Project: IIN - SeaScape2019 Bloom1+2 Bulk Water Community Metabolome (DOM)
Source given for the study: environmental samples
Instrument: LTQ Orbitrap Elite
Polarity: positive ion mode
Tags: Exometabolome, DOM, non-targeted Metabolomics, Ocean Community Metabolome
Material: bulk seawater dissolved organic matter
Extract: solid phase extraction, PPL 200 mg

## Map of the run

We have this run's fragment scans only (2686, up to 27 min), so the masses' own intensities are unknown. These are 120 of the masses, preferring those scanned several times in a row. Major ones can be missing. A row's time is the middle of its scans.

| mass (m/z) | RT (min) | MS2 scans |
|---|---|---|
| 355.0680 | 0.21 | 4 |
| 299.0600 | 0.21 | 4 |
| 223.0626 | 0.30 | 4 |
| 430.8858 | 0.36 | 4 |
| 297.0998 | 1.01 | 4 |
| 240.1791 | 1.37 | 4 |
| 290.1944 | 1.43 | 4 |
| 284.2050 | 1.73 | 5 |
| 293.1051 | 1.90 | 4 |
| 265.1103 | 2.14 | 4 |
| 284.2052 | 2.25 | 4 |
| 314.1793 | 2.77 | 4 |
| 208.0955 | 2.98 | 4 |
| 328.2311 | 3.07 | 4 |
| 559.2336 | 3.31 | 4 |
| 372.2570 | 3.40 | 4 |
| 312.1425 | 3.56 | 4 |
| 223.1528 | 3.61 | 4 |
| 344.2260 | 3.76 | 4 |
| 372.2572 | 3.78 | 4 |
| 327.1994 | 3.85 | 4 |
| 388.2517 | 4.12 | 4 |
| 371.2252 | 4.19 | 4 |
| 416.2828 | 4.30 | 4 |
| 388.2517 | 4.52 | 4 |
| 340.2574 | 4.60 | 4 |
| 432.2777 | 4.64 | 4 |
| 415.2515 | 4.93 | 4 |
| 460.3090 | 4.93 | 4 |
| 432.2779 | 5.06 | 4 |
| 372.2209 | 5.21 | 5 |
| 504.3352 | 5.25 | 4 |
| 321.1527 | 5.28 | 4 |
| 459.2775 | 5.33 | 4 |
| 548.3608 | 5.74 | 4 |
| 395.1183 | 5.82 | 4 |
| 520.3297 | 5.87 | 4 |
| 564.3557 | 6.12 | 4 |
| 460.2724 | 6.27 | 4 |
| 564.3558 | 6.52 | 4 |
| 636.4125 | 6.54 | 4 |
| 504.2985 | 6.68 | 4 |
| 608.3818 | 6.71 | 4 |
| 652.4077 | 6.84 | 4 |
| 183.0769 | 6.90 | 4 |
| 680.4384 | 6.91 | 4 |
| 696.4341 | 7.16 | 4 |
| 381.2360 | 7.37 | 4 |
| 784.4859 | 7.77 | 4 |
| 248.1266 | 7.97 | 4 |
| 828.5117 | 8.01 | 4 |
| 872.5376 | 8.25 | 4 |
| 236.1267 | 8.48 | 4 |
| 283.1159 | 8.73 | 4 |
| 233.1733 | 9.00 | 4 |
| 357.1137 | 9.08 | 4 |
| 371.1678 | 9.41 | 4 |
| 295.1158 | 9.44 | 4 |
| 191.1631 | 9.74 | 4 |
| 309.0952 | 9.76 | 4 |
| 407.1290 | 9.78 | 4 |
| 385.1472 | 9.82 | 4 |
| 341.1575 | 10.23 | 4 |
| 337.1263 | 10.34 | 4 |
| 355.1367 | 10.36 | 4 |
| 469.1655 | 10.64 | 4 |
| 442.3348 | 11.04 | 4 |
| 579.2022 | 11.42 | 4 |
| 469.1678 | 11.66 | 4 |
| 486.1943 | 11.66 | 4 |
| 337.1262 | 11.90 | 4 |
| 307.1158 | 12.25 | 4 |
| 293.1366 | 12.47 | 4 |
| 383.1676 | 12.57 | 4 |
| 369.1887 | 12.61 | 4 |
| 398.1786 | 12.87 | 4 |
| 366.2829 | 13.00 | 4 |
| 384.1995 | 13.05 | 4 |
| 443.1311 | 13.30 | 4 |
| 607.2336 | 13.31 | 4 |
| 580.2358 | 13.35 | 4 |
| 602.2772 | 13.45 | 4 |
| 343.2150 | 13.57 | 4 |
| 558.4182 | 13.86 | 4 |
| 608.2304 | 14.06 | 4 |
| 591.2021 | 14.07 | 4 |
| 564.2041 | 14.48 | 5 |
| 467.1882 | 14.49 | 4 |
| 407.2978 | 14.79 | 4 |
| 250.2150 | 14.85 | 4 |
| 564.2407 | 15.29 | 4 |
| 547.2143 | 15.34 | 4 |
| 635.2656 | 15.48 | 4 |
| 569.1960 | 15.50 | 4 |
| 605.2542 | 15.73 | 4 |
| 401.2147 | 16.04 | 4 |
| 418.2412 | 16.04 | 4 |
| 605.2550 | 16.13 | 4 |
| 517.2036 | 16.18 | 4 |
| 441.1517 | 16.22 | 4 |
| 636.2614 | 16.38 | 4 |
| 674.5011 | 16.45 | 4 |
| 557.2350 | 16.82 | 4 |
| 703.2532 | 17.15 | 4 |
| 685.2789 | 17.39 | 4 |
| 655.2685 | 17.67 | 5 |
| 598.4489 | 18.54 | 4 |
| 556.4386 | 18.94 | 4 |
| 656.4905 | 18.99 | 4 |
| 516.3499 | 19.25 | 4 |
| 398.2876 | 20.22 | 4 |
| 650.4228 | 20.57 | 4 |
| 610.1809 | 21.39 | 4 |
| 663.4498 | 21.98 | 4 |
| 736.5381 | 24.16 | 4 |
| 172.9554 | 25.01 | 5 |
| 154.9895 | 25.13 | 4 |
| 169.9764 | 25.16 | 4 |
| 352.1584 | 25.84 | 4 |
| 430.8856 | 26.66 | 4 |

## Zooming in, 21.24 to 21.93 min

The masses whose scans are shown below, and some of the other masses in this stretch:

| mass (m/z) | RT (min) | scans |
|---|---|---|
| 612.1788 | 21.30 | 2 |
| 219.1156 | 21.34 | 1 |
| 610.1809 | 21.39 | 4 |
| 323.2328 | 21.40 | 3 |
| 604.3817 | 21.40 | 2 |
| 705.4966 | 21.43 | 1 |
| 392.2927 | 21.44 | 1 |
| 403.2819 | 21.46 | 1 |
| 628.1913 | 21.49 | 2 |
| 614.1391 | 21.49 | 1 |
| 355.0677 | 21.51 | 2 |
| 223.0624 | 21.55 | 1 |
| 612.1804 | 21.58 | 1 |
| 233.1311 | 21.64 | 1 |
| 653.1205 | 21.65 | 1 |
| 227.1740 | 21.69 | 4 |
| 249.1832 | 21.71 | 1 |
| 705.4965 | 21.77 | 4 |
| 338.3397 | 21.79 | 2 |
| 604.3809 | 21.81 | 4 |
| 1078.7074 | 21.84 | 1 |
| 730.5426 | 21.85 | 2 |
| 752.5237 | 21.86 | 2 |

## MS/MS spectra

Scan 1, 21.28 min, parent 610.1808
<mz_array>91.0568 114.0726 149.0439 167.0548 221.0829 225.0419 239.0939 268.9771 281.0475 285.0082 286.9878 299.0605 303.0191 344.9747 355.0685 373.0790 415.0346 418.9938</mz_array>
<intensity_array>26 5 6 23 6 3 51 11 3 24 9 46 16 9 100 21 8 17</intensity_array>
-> Likely siloxane background ion. Confidence 0.95.

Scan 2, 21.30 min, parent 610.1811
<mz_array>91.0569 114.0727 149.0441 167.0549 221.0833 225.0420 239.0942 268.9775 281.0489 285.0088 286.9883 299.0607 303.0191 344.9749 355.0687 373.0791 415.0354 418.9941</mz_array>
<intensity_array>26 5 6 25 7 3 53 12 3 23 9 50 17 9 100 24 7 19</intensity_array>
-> Likely siloxane background ion. Confidence 0.95.

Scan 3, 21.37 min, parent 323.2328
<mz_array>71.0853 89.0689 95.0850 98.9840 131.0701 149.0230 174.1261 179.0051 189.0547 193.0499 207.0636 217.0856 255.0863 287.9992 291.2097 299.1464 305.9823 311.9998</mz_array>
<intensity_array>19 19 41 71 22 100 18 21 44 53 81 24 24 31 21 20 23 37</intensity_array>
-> C16H36O4P+; most likely C16H35O4P as [M+H]+. No structure assigned.

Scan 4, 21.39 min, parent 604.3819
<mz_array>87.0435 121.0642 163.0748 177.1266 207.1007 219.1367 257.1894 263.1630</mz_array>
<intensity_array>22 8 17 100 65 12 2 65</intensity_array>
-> [M+NH4]+ of C34H50O8, probably Cc1cc(CCC(=O)OCCOCCOCCOC(=O)CCc2cc(C)c(O)c(C(C)(C)C)c2)cc(C(C)(C)C)c1O. Confidence 0.85. Likely class: Benzene and substituted derivatives.
Ranked candidates for C34H50O8 [M+NH4]+: Cc1cc(CCC(=O)OCCOCCOCCOC(=O)CCc2cc(C)c(O)c(C(C)(C)C)c2)cc(C(C)(C)C)c1O, p=0.85; other, p=0.15
Fragment ions: 87.0435 C4H7O2+; 121.0642 C8H9O+; 163.0748 C10H11O2+; 177.1266 C12H17O+ from *Cc1cc(C)c(O)c(C(C)(C)C)c1; 207.1007 C12H15O3+; 219.1367 C14H19O2+ from *C(=O)CCc1cc(C)c(O)c(C(C)(C)C)c1; 263.1630 C16H23O3+ from *CCOC(=O)CCc1cc(C)c(O)c(C(C)(C)C)c1

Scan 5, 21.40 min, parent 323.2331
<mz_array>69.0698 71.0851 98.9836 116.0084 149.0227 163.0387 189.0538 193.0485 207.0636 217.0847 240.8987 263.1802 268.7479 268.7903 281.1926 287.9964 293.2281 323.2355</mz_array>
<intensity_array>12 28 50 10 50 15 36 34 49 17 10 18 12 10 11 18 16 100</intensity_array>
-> Ion formula probably C16H36O4P+. This scan alone may not settle the call.

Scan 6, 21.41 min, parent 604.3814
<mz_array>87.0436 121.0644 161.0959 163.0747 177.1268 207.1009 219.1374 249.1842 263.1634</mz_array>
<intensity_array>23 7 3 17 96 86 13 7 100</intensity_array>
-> [M+NH4]+ of C34H50O8, probably Cc1cc(CCC(=O)OCCOCCOCCOC(=O)CCc2cc(C)c(O)c(C(C)(C)C)c2)cc(C(C)(C)C)c1O. Confidence 0.84. Likely class: Benzene and substituted derivatives.
Ranked candidates for C34H50O8 [M+NH4]+: Cc1cc(CCC(=O)OCCOCCOCCOC(=O)CCc2cc(C)c(O)c(C(C)(C)C)c2)cc(C(C)(C)C)c1O, p=0.84; other, p=0.16
Fragment ions: 87.0436 C4H7O2+; 121.0644 C8H9O+; 163.0747 C10H11O2+; 177.1268 C12H17O+ from *Cc1cc(C)c(O)c(C(C)(C)C)c1; 207.1009 C12H15O3+; 219.1374 C14H19O2+ from *C(=O)CCc1cc(C)c(O)c(C(C)(C)C)c1; 249.1842 C16H25O2+; 263.1634 C16H23O3+ from *CCOC(=O)CCc1cc(C)c(O)c(C(C)(C)C)c1

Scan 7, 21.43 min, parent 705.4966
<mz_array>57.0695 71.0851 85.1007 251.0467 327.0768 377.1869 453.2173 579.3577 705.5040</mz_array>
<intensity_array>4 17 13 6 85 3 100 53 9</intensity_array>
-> Ion formula probably C45H70O4P+. Confidence 0.67.
Ranked candidates for C45H69O4P [M+H]+: tris(2-nonylphenyl) phosphate, CCCCCCCCCc1ccccc1OP(=O)(Oc1ccccc1CCCCCCCCC)Oc1ccccc1CCCCCCCCC, p=0.09; tris[2-(7-methyloctyl)phenyl] phosphate, CC(C)CCCCCCc1ccccc1OP(=O)(Oc1ccccc1CCCCCCC(C)C)Oc1ccccc1CCCCCCC(C)C, p=0.07; tris(4-nonylphenyl) phosphate, CCCCCCCCCc1ccc(OP(=O)(Oc2ccc(CCCCCCCCC)cc2)Oc2ccc(CCCCCCCCC)cc2)cc1, p=0.07; CCCCCCC(C)(C)c1ccc(OP(=O)(Oc2ccc(C(C)(C)CCCCCC)cc2)Oc2ccc(C(C)(C)CCCCCC)cc2)cc1 (in silico), p=0.04; other, p=0.73
Fragment ions: 71.0851 C5H11+; 85.1007 C6H13+; 251.0467 C12H12O4P+; 327.0768 C18H16O4P+; 453.2173 C27H34O4P+; 579.3577 C36H52O4P+ (C9H18 lost); 705.5040 C45H70O4P+ precursor

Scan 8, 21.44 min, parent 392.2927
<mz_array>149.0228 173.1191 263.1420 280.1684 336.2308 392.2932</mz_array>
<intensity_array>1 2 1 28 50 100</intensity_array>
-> C27H38NO+; most likely C27H37NO as [M+H]+. No structure assigned. Confidence 0.80.
Fragment ions: 280.1684 C19H22NO+ (C8H16 lost); 336.2308 C23H30NO+ (C4H8 lost); 392.2932 C27H38NO+ precursor

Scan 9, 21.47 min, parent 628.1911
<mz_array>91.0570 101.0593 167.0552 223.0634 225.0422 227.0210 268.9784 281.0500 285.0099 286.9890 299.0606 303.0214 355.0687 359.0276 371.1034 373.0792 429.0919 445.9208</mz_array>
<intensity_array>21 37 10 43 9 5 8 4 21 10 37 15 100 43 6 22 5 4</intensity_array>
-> Likely siloxane background ion. Confidence 0.95.

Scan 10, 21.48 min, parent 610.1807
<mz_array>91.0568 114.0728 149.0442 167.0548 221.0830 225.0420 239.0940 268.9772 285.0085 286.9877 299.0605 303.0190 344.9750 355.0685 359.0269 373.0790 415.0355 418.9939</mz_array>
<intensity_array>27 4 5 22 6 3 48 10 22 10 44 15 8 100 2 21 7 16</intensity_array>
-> Likely siloxane background ion. Confidence 0.95.

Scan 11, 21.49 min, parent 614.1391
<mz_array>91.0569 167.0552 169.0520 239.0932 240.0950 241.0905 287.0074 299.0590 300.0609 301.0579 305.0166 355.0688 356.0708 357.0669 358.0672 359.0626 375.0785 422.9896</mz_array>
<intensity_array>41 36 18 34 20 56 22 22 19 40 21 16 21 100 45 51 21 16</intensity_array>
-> Not annotated.

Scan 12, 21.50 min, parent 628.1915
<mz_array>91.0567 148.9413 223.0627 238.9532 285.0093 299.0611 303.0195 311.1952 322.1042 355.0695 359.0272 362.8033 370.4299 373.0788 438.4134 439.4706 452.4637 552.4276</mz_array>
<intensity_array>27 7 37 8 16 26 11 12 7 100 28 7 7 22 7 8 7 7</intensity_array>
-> Likely siloxane background ion. Confidence 0.95.

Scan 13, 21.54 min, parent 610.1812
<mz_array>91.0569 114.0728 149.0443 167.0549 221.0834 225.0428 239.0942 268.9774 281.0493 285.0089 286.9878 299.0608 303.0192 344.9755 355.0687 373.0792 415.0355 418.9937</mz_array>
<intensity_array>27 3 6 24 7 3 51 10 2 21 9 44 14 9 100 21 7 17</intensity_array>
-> Likely siloxane background ion. Confidence 0.95.

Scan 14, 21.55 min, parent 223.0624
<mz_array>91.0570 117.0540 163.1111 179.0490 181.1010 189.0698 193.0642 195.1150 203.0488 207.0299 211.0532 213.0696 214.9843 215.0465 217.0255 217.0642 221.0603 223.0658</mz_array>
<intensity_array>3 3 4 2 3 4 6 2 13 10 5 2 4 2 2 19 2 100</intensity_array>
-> Small ions: 117.0540 C5H9O3+.

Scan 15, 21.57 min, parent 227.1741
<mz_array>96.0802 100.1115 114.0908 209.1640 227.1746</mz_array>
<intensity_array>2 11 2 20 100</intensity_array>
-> C12H23N2O2+; most likely C12H22N2O2 as [M+H]+. No structure assigned. Confidence 0.93.
Ranked candidates for C12H22N2O2 [M+H]+: 1,8-diazacyclotetradeca-7,14-diene-7,14-diol, OC1=NCCCCCC(O)=NCCCCC1, p=0.41; 1,8-diazacyclotetradecane-2,7-dione, O=C1CCCCC(=O)NCCCCCCN1, p=0.11; 6-(3,4,5,6-tetrahydro-2H-azepin-7-ylamino)hexanoic acid, O=C(O)CCCCCNC1=NCCCCC1, p=0.06; other, p=0.42
Fragment ions: 96.0802 C6H10N+ (C6H13NO2 lost); 100.1115 C6H14N+ (C6H9NO2 lost); 114.0908 C6H12NO+ (C6H11NO lost); 209.1640 C12H21N2O+ (H2O lost); 227.1746 C12H23N2O2+ precursor

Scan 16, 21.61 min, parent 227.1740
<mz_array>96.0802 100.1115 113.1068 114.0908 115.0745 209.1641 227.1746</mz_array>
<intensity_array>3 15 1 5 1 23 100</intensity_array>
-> The ion is C12H23N2O2+. Confidence 0.99.
Fragment ions: 96.0802 C6H10N+ (C6H13NO2 lost); 100.1115 C6H14N+ (C6H9NO2 lost); 114.0908 C6H12NO+ (C6H11NO lost); 209.1641 C12H21N2O+ (H2O lost); 227.1746 C12H23N2O2+ precursor

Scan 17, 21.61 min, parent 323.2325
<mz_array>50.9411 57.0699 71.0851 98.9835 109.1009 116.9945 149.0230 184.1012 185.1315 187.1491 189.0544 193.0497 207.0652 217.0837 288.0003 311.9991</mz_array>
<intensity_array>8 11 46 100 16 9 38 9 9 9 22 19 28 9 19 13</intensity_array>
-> [M+H]+ of C16H35O4P; a weak lead is Bis(2-ethylhexyl) phosphate, CCCCC(CC)COP(=O)(O)OCC(CC)CCCC or something close to it. This scan alone may not settle the call. Confidence 0.59.
Ranked candidates for C16H35O4P [M+H]+: Bis(2-ethylhexyl) phosphate, CCCCC(CC)COP(=O)(O)OCC(CC)CCCC, p=0.39; hexadecyl dihydrogen phosphate, CCCCCCCCCCCCCCCCOP(=O)(O)O, p=0.08; decyl hexan-2-yl hydrogen phosphate, CCCCCCCCCCOP(=O)(O)OC(C)CCCC, p=0.05; butan-2-yl dodecyl hydrogen phosphate, CCCCCCCCCCCCOP(=O)(O)OC(C)CC, p=0.04; 2-ethylhexyl octan-2-yl hydrogen phosphate, CCCCCCC(C)OP(=O)(O)OCC(CC)CCCC, p=0.03; other, p=0.41
Fragment ions: 57.0699 C4H9+; 71.0851 C5H11+; 98.9835 H4O4P+; 109.1009 C8H13+

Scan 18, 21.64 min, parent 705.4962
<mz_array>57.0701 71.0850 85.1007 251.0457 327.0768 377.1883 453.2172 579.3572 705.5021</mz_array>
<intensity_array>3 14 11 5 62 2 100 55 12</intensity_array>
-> Ion formula probably C45H70O4P+. Confidence 0.67.
Ranked candidates for C45H69O4P [M+H]+: tris(2-nonylphenyl) phosphate, CCCCCCCCCc1ccccc1OP(=O)(Oc1ccccc1CCCCCCCCC)Oc1ccccc1CCCCCCCCC, p=0.09; tris[2-(7-methyloctyl)phenyl] phosphate, CC(C)CCCCCCc1ccccc1OP(=O)(Oc1ccccc1CCCCCCC(C)C)Oc1ccccc1CCCCCCC(C)C, p=0.07; tris(4-nonylphenyl) phosphate, CCCCCCCCCc1ccc(OP(=O)(Oc2ccc(CCCCCCCCC)cc2)Oc2ccc(CCCCCCCCC)cc2)cc1, p=0.07; CCCCCCC(C)(C)c1ccc(OP(=O)(Oc2ccc(C(C)(C)CCCCCC)cc2)Oc2ccc(C(C)(C)CCCCCC)cc2)cc1 (in silico), p=0.04; other, p=0.73
Fragment ions: 71.0850 C5H11+; 85.1007 C6H13+; 251.0457 C12H12O4P+; 327.0768 C18H16O4P+; 453.2172 C27H34O4P+; 579.3572 C36H52O4P+ (C9H18 lost); 705.5021 C45H70O4P+ precursor

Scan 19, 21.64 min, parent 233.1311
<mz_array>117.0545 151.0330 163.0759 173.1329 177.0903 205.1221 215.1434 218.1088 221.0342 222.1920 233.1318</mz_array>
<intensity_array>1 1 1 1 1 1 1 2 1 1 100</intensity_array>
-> Ion formula probably C18H17+. This spectrum alone may not be enough to confirm it.

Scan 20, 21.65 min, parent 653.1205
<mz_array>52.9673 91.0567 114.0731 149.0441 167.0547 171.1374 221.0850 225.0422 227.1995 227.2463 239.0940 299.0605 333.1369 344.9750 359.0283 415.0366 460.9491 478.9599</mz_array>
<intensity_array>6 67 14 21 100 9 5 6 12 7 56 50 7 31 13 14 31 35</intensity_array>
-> Likely siloxane background ion. Confidence 0.95.

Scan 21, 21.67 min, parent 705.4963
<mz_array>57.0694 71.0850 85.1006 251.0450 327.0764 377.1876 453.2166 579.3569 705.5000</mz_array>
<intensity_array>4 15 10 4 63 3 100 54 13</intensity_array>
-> Ion formula probably C45H70O4P+. Confidence 0.67.
Ranked candidates for C45H69O4P [M+H]+: tris(2-nonylphenyl) phosphate, CCCCCCCCCc1ccccc1OP(=O)(Oc1ccccc1CCCCCCCCC)Oc1ccccc1CCCCCCCCC, p=0.09; tris[2-(7-methyloctyl)phenyl] phosphate, CC(C)CCCCCCc1ccccc1OP(=O)(Oc1ccccc1CCCCCCC(C)C)Oc1ccccc1CCCCCCC(C)C, p=0.07; tris(4-nonylphenyl) phosphate, CCCCCCCCCc1ccc(OP(=O)(Oc2ccc(CCCCCCCCC)cc2)Oc2ccc(CCCCCCCCC)cc2)cc1, p=0.07; CCCCCCC(C)(C)c1ccc(OP(=O)(Oc2ccc(C(C)(C)CCCCCC)cc2)Oc2ccc(C(C)(C)CCCCCC)cc2)cc1 (in silico), p=0.04; other, p=0.73
Fragment ions: 71.0850 C5H11+; 85.1006 C6H13+; 327.0764 C18H16O4P+; 453.2166 C27H34O4P+; 579.3569 C36H52O4P+ (C9H18 lost); 705.5000 C45H70O4P+ precursor

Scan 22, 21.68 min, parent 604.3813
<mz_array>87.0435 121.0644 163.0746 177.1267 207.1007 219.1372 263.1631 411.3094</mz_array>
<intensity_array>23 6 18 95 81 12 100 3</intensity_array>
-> [M+NH4]+ of C34H50O8, probably Cc1cc(CCC(=O)OCCOCCOCCOC(=O)CCc2cc(C)c(O)c(C(C)(C)C)c2)cc(C(C)(C)C)c1O. Confidence 0.84.
Ranked candidates for C34H50O8 [M+NH4]+: Cc1cc(CCC(=O)OCCOCCOCCOC(=O)CCc2cc(C)c(O)c(C(C)(C)C)c2)cc(C(C)(C)C)c1O, p=0.84; other, p=0.16
Fragment ions: 87.0435 C4H7O2+; 121.0644 C8H9O+; 163.0746 C10H11O2+; 177.1267 C12H17O+ from *Cc1cc(C)c(O)c(C(C)(C)C)c1; 207.1007 C12H15O3+; 219.1372 C14H19O2+ from *C(=O)CCc1cc(C)c(O)c(C(C)(C)C)c1; 263.1631 C16H23O3+ from *CCOC(=O)CCc1cc(C)c(O)c(C(C)(C)C)c1

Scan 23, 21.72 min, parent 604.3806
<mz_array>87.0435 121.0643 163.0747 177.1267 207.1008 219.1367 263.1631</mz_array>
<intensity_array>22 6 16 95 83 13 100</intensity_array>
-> [M+NH4]+ of C34H50O8, probably Cc1cc(CCC(=O)OCCOCCOCCOC(=O)CCc2cc(C)c(O)c(C(C)(C)C)c2)cc(C(C)(C)C)c1O. Confidence 0.84.
Ranked candidates for C34H50O8 [M+NH4]+: Cc1cc(CCC(=O)OCCOCCOCCOC(=O)CCc2cc(C)c(O)c(C(C)(C)C)c2)cc(C(C)(C)C)c1O, p=0.84; other, p=0.16
Fragment ions: 87.0435 C4H7O2+; 121.0643 C8H9O+; 163.0747 C10H11O2+; 177.1267 C12H17O+ from *Cc1cc(C)c(O)c(C(C)(C)C)c1; 207.1008 C12H15O3+; 219.1367 C14H19O2+ from *C(=O)CCc1cc(C)c(O)c(C(C)(C)C)c1; 263.1631 C16H23O3+ from *CCOC(=O)CCc1cc(C)c(O)c(C(C)(C)C)c1

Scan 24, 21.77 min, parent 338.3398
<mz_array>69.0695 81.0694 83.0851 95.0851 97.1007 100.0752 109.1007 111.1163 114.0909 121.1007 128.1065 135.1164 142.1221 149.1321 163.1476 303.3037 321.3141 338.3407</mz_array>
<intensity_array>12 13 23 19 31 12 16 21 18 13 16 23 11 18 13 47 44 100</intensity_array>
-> C22H44NO+; most likely C22H43NO as [M+H]+. No structure assigned. Confidence 0.99.
Fragment ions: 69.0695 C5H9+; 81.0694 C6H9+; 83.0851 C6H11+; 95.0851 C7H11+; 97.1007 C7H13+; 100.0752 C5H10NO+; 109.1007 C8H13+; 111.1163 C8H15+; 114.0909 C6H12NO+; 121.1007 C9H13+; 128.1065 C7H14NO+; 135.1164 C10H15+; 142.1221 C8H16NO+ (C14H28 lost); 149.1321 C11H17+; 163.1476 C12H19+; 303.3037 C22H39+ (H2O + NH3 lost); 321.3141 C22H41O+ (NH3 lost); 338.3407 C22H44NO+ precursor

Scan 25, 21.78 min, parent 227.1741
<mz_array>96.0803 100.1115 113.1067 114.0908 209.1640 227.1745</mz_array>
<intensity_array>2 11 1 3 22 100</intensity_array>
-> The ion is C12H23N2O2+. Confidence 0.99.
Fragment ions: 96.0803 C6H10N+ (C6H13NO2 lost); 100.1115 C6H14N+ (C6H9NO2 lost); 114.0908 C6H12NO+ (C6H11NO lost); 209.1640 C12H21N2O+ (H2O lost); 227.1745 C12H23N2O2+ precursor

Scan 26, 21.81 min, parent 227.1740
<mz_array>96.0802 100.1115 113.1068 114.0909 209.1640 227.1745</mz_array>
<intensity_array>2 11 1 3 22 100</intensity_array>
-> The ion is C12H23N2O2+. Confidence 0.99.
Fragment ions: 96.0802 C6H10N+ (C6H13NO2 lost); 100.1115 C6H14N+ (C6H9NO2 lost); 114.0909 C6H12NO+ (C6H11NO lost); 209.1640 C12H21N2O+ (H2O lost); 227.1745 C12H23N2O2+ precursor

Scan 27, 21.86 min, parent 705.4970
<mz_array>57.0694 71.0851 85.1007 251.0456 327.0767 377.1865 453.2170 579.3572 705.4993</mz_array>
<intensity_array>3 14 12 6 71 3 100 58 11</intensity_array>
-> Ion formula probably C45H70O4P+. Confidence 0.67.
Ranked candidates for C45H69O4P [M+H]+: tris(2-nonylphenyl) phosphate, CCCCCCCCCc1ccccc1OP(=O)(Oc1ccccc1CCCCCCCCC)Oc1ccccc1CCCCCCCCC, p=0.09; tris[2-(7-methyloctyl)phenyl] phosphate, CC(C)CCCCCCc1ccccc1OP(=O)(Oc1ccccc1CCCCCCC(C)C)Oc1ccccc1CCCCCCC(C)C, p=0.07; tris(4-nonylphenyl) phosphate, CCCCCCCCCc1ccc(OP(=O)(Oc2ccc(CCCCCCCCC)cc2)Oc2ccc(CCCCCCCCC)cc2)cc1, p=0.07; CCCCCCC(C)(C)c1ccc(OP(=O)(Oc2ccc(C(C)(C)CCCCCC)cc2)Oc2ccc(C(C)(C)CCCCCC)cc2)cc1 (in silico), p=0.04; other, p=0.73
Fragment ions: 71.0851 C5H11+; 85.1007 C6H13+; 251.0456 C12H12O4P+; 327.0767 C18H16O4P+; 453.2170 C27H34O4P+; 579.3572 C36H52O4P+ (C9H18 lost); 705.4993 C45H70O4P+ precursor

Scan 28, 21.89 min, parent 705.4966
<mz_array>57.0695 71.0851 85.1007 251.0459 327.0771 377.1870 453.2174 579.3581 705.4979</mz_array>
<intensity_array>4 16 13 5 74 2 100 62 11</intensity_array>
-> Ion formula probably C45H70O4P+. Confidence 0.67.
Ranked candidates for C45H69O4P [M+H]+: tris(2-nonylphenyl) phosphate, CCCCCCCCCc1ccccc1OP(=O)(Oc1ccccc1CCCCCCCCC)Oc1ccccc1CCCCCCCCC, p=0.09; tris[2-(7-methyloctyl)phenyl] phosphate, CC(C)CCCCCCc1ccccc1OP(=O)(Oc1ccccc1CCCCCCC(C)C)Oc1ccccc1CCCCCCC(C)C, p=0.07; tris(4-nonylphenyl) phosphate, CCCCCCCCCc1ccc(OP(=O)(Oc2ccc(CCCCCCCCC)cc2)Oc2ccc(CCCCCCCCC)cc2)cc1, p=0.07; CCCCCCC(C)(C)c1ccc(OP(=O)(Oc2ccc(C(C)(C)CCCCCC)cc2)Oc2ccc(C(C)(C)CCCCCC)cc2)cc1 (in silico), p=0.04; other, p=0.73
Fragment ions: 71.0851 C5H11+; 85.1007 C6H13+; 251.0459 C12H12O4P+; 327.0771 C18H16O4P+; 453.2174 C27H34O4P+; 579.3581 C36H52O4P+ (C9H18 lost); 705.4979 C45H70O4P+ precursor

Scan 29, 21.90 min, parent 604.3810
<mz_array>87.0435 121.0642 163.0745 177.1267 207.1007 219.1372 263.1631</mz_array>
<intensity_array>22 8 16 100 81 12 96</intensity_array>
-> [M+NH4]+ of C34H50O8, probably Cc1cc(CCC(=O)OCCOCCOCCOC(=O)CCc2cc(C)c(O)c(C(C)(C)C)c2)cc(C(C)(C)C)c1O. Confidence 0.84. Likely class: Benzene and substituted derivatives.
Ranked candidates for C34H50O8 [M+NH4]+: Cc1cc(CCC(=O)OCCOCCOCCOC(=O)CCc2cc(C)c(O)c(C(C)(C)C)c2)cc(C(C)(C)C)c1O, p=0.84; other, p=0.16
Fragment ions: 87.0435 C4H7O2+; 121.0642 C8H9O+; 163.0745 C10H11O2+; 177.1267 C12H17O+ from *Cc1cc(C)c(O)c(C(C)(C)C)c1; 207.1007 C12H15O3+; 219.1372 C14H19O2+ from *C(=O)CCc1cc(C)c(O)c(C(C)(C)C)c1; 263.1631 C16H23O3+ from *CCOC(=O)CCc1cc(C)c(O)c(C(C)(C)C)c1

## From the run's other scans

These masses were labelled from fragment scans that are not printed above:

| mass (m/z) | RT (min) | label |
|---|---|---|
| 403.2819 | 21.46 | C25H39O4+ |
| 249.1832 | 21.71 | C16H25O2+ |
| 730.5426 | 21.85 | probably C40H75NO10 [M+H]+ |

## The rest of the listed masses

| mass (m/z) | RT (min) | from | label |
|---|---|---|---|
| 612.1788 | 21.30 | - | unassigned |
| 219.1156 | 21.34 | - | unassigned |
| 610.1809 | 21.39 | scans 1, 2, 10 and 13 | probably a siloxane background ion |
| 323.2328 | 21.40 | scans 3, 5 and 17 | tentatively Bis(2-ethylhexyl) phosphate or an isomer, C16H35O4P [M+H]+, usually a lab contaminant |
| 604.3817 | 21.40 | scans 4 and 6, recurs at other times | likely Cc1cc(CCC(=O)OCCOCCOCCOC(=O)CCc2cc(C)c(O)c(C(C)(C)C)c2)cc(C(C)(C)C)c1O, C34H50O8 [M+NH4]+, usually a lab contaminant (perhaps background, or a peak's tail) |
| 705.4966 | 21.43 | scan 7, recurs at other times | tentatively C45H70O4P+ (perhaps background, or a peak's tail) |
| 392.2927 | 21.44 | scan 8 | probably C27H37NO [M+H]+ |
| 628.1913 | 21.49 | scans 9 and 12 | probably a siloxane background ion |
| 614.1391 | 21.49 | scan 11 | unassigned |
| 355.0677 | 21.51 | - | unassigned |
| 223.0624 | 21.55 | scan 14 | unassigned |
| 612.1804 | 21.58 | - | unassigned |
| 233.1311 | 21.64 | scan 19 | tentatively C18H17+ |
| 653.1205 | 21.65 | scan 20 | probably a siloxane background ion |
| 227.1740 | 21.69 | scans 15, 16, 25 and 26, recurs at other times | probably C12H22N2O2 [M+H]+ (perhaps background, or a peak's tail) |
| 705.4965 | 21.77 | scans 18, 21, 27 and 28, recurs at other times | tentatively C45H70O4P+ (perhaps background, or a peak's tail) |
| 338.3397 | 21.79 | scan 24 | probably C22H43NO [M+H]+ |
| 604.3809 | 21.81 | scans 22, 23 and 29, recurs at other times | likely Cc1cc(CCC(=O)OCCOCCOCCOC(=O)CCc2cc(C)c(O)c(C(C)(C)C)c2)cc(C(C)(C)C)c1O, C34H50O8 [M+NH4]+, usually a lab contaminant (perhaps background, or a peak's tail) |
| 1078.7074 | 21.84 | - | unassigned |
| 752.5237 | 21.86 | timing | probably [M+Na]+ of the molecule that gives 730.5426 (C40H75NO10) |

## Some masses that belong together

- At 21.85 min, 2 masses probably come from one molecule, C40H75NO10: 730.5426 [M+H]+ and 752.5237 [M+Na]+.